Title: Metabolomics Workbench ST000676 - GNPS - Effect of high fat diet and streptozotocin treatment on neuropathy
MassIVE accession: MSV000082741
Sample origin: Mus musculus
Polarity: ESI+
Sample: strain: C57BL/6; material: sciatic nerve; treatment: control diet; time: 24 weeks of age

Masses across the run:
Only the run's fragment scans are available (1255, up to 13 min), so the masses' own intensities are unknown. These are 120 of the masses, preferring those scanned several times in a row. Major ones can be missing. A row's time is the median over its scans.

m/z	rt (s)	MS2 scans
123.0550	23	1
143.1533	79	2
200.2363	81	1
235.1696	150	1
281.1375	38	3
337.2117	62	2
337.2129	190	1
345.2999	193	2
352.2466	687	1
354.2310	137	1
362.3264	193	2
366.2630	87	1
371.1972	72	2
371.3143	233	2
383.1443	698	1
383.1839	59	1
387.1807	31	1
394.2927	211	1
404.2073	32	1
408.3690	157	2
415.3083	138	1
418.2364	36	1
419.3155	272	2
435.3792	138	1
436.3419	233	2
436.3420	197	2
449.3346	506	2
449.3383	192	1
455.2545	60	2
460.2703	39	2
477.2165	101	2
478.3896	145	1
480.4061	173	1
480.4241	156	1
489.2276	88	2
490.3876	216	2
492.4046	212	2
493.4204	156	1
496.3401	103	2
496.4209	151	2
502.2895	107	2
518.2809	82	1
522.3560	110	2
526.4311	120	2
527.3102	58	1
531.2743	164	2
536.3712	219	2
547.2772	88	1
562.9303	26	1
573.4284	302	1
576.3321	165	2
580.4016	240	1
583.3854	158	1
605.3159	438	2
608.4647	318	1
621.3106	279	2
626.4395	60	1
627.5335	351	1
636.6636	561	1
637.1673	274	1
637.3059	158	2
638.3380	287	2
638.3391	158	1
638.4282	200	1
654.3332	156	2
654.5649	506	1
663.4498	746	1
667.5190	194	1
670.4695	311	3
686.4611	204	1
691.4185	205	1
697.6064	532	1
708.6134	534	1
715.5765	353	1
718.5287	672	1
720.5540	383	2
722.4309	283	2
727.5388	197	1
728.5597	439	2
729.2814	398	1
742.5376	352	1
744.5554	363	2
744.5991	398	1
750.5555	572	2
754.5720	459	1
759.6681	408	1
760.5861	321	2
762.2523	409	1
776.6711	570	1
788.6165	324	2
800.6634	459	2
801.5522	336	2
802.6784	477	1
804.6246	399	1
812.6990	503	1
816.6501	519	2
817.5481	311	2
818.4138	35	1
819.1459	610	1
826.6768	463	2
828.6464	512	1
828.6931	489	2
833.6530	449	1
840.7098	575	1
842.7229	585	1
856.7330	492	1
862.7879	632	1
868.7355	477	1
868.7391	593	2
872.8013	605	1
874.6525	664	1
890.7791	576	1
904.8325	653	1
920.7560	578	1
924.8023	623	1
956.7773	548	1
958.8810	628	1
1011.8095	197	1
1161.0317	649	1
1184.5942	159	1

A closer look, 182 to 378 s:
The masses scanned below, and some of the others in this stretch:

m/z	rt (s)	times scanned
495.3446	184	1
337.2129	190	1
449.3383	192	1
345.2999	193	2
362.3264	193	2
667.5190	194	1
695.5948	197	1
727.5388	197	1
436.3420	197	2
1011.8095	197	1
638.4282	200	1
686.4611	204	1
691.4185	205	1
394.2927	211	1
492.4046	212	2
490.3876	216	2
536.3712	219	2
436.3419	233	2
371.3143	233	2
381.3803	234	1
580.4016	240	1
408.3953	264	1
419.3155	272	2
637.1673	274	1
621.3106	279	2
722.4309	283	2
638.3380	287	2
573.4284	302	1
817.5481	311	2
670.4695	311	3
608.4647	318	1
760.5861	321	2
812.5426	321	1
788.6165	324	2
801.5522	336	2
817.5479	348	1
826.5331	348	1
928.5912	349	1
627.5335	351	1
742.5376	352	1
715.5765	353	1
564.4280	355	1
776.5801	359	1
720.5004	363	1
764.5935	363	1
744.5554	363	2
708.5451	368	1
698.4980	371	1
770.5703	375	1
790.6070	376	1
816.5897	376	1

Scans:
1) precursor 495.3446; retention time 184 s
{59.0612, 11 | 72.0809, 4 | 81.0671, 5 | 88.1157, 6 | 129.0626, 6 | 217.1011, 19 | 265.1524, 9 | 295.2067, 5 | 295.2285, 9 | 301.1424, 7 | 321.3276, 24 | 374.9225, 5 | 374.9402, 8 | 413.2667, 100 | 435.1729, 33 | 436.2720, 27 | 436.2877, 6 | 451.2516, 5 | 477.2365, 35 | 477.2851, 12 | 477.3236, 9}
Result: Tentative composition C30H48NaO4+.

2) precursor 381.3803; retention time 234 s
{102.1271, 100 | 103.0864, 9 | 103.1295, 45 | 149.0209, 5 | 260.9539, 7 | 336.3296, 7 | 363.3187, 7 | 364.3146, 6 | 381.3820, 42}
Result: Small ions: 103.0864 C4H11N2O+, 102.1271 C6H16N+.

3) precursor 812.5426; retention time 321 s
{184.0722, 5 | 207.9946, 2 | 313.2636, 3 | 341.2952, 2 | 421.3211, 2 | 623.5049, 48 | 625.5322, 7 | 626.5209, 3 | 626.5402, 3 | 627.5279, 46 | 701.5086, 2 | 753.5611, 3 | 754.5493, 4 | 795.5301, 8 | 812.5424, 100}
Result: Ion formula C44H79NO10P+; adduct and structure open.

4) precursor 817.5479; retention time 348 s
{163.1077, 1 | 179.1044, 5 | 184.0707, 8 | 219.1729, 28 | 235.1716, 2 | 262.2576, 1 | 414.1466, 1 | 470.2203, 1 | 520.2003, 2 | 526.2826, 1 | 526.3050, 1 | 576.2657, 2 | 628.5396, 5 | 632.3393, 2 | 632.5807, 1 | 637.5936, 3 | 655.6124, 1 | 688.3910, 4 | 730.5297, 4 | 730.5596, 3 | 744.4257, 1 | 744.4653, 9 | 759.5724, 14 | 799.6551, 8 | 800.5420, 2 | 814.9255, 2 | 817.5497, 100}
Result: Ion formula C48H73N4O7+; adduct and structure open. (p = 0.91). Class: Benzene and substituted derivatives. This scan alone may not settle the call.
Ranked candidates for C48H69N3O7 [M+NH4]+:
CC(C)(C)c1cc(Cn2c(=O)n(Cc3cc(C(C)(C)C)c(O)c(C(C)(C)C)c3)c(=O)n(Cc3cc(C(C)(C)C)c(O)c(C(C)(C)CO)c3)c2=O)cc(C(C)(C)C)c1O (in silico): 0.07
CC(C)(C)c1cc(Cn2c(=O)n(Cc3cc(C(C)(C)C)c(O)c(C(C)(C)C)c3)c(=O)n(Cc3cc(C(C)(C)C)c(O)c(C(C)(C)C)c3O)c2=O)cc(C(C)(C)C)c1O (in silico): 0.05
other: 0.88
Peaks:
817.5497 precursor
744.4653 C45H64N2O7+•
688.3910 C40H54N3O7+
576.2657 C32H38N3O7+
526.3050 C33H40N3O3+
414.1466 C29H20NO2+
219.1729 C15H23O+
184.0707 C7H10N3O3+
179.1044 C9H13N3O+•
163.1077 C6H15N2O3+

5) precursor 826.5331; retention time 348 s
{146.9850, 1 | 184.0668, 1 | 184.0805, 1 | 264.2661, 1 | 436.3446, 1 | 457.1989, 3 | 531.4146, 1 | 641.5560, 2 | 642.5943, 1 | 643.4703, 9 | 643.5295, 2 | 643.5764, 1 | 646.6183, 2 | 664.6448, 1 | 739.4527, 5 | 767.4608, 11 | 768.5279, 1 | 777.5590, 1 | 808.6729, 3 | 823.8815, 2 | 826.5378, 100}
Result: Ion C46H78NNaO8P+, likely [M+Na]+ of C46H78NO8P; structure open. (p = 0.88). Class: Glycerophospholipids. This scan alone may not settle the call.
Peaks:
826.5378 precursor
767.4608 C43H69NaO8P+ (loss of C3H9N)
739.4527 C41H67NNaO7P+•
643.5764 C44H76NaO+
642.5943 C44H77NNa+
457.1989 C22H34O8P+

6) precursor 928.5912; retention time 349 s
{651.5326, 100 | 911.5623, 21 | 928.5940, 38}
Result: A weak lead: PI 40:6, C49H83O13P, [M+NH4]+. (p = 0.58).
Peaks:
928.5940 precursor
911.5623 C49H84O13P+ (loss of NH3)

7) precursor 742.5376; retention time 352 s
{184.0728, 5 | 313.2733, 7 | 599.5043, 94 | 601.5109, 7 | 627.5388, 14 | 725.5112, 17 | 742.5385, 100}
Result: Tentative composition C41H77NO8P+. (p = 0.89). Class: Glycerophospholipids.
Peaks:
742.5385 precursor
725.5112 C41H74O8P+ (loss of NH3)
599.5043 C39H67O4+
313.2733 C19H37O3+
184.0728 C5H15NO4P+

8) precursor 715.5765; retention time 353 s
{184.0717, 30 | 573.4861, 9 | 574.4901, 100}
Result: Tentative composition C40H80N2O6P+.

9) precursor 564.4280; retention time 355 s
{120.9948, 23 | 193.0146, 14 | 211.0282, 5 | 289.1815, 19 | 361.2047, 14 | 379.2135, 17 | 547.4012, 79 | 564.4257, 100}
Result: Tentatively Propanoic acid, 3,3'-sulfonylbis-, didodecyl ester, CCCCCCCCCCCCOC(=O)CCS(=O)(=O)CCC(=O)OCCCCCCCCCCCC or a related isomer (C30H58O6S, [M+NH4]+). (p = 0.61).
Peaks:
564.4257 precursor
547.4012 C30H59O6S+ (loss of NH3)
379.2135 C18H35O6S+
289.1815 C15H29O3S+
120.9948 C3H5O3S+

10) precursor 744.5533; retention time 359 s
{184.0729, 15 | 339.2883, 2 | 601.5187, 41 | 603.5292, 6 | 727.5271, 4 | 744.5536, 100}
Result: Tentative composition C41H79NO8P+. (p = 0.77).
Peaks:
744.5536 precursor
727.5271 C41H76O8P+ (loss of NH3)
603.5292 C39H71O4+
601.5187 C39H69O4+
339.2883 C21H39O3+
184.0729 C5H15NO4P+

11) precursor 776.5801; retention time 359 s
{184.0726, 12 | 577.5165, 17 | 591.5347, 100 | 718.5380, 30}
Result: Tentative composition C42H83NO9P+. This scan alone may not settle the call. (p = 0.68).
Peaks:
718.5380 C39H77NO8P+ (loss of C3H6O)
591.5347 C38H71O4+
577.5165 C37H69O4+
184.0726 C5H15NO4P+

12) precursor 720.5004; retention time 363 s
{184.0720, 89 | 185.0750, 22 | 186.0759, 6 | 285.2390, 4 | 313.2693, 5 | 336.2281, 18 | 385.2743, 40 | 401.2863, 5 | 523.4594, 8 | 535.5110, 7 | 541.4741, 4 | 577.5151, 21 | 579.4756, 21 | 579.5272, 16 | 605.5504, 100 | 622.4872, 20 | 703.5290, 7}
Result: Ion formula C41H71NO7P+; adduct and structure open. (p = 0.91). Class: Glycerophospholipids.
Peaks:
579.4756 C39H63O3+
577.5151 C37H69O4+
336.2281 C16H35NO4P+
184.0720 C5H15NO4P+

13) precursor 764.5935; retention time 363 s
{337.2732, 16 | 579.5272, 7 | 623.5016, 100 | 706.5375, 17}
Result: Tentative composition C40H83N3O8P+. This ion alone may not settle the call. (p = 0.57).
Peaks:
706.5375 C38H77NO8P+ (loss of C2H6N2)
337.2732 C21H37O3+

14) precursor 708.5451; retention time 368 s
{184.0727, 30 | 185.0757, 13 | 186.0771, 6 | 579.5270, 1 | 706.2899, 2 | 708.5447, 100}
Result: Likely the lipid PC 30:0 (C38H76NO8P, [M+H]+). What was isolated is the M+2 isotope of that ion. (p = 0.87)

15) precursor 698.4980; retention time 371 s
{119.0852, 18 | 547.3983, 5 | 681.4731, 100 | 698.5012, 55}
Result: Tentative composition C42H68NO7+. (p = 0.58).
Ranked candidates for C42H64O7 [M+NH4]+:
CCCCCCCCCCCCCCCCCC(=O)OCC(O)C1OC(c2ccc(C)c(C)c2)OC2COC(c3ccc(C)c(C)c3)OC21: 0.14
other: 0.86
Peaks:
698.5012 precursor
681.4731 C42H65O7+ (loss of NH3)
547.3983 C33H55O6+
119.0852 C9H11+

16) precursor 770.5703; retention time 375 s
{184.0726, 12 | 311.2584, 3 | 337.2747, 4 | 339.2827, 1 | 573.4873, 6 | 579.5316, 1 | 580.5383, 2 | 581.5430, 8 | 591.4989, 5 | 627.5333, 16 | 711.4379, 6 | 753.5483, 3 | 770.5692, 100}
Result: Tentative composition C43H81NO8P+. This scan alone may not settle the call. (p = 0.64).
Peaks:
770.5692 precursor
627.5333 C41H71O4+
579.5316 C37H71O4+
573.4873 C37H65O4+
311.2584 C19H35O3+
184.0726 C5H15NO4P+

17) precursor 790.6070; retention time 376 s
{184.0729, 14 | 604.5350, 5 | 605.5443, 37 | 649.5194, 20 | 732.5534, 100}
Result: Tentative composition C42H85N3O8P+. This ion alone may not settle the call. (p = 0.61).
Peaks:
732.5534 C40H79NO8P+ (loss of C2H6N2)
184.0729 C5H15NO4P+

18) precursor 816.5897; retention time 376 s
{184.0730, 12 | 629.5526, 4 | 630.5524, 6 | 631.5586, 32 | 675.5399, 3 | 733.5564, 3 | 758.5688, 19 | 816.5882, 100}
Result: Ion C48H83NO7P+, likely [M+H]+ of C48H82NO7P; structure open. (p = 0.89). Class: Glycerophospholipids. This scan alone may not settle the call.
Peaks:
816.5882 precursor
733.5564 C47H76NO3P+•
630.5524 C37H77NO4P+
629.5526 C44H71NO+•
184.0730 C5H15NO4P+

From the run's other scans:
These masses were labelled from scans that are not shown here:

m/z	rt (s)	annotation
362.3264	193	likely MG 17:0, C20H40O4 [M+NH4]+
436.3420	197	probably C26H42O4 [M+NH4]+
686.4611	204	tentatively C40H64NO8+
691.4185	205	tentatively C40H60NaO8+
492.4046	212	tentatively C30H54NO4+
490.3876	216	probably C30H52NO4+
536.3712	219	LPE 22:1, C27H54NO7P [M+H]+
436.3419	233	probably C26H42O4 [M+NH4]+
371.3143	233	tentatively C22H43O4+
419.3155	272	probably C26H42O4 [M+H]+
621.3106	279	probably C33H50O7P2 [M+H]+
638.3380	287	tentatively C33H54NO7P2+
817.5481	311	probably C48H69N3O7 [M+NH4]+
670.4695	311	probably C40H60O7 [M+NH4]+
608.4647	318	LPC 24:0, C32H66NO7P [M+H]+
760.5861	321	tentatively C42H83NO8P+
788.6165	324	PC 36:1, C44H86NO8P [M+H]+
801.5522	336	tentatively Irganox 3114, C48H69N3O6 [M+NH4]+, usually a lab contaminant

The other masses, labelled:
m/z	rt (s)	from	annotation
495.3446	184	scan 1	tentatively C30H48NaO4+
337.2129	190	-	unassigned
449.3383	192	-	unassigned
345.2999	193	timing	probably [M+H]+ of the molecule that gives 362.3264 (likely MG 17:0)
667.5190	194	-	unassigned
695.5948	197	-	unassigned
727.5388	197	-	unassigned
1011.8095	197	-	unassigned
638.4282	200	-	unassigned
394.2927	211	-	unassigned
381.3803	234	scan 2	unassigned
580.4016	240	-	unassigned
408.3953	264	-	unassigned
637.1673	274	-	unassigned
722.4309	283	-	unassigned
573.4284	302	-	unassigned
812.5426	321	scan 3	probably C44H79NO10P+
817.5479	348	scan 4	probably C48H73N4O7+
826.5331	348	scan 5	probably C46H78NO8P [M+Na]+
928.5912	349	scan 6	tentatively PI 40:6, C49H83O13P [M+NH4]+
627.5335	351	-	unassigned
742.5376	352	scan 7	tentatively C41H77NO8P+
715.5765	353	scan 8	tentatively C40H80N2O6P+
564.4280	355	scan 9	tentatively Propanoic acid, 3,3'-sulfonylbis-, didodecyl ester or an isomer, C30H58O6S [M+NH4]+, usually a lab contaminant
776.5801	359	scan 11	tentatively C42H83NO9P+
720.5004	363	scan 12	C41H71NO7P+
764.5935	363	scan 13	tentatively C40H83N3O8P+
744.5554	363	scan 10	tentatively C41H79NO8P+
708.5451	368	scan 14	perhaps an isotope peak of C38H77NO8P+
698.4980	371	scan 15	tentatively C42H68NO7+
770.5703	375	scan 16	tentatively C43H81NO8P+
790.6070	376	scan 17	tentatively C42H85N3O8P+
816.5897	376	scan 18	probably C48H82NO7P [M+H]+

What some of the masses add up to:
- At 193 s, 2 masses probably come from one molecule, likely MG 17:0 (C20H40O4): 362.3264 [M+NH4]+ and 345.2999 [M+H]+.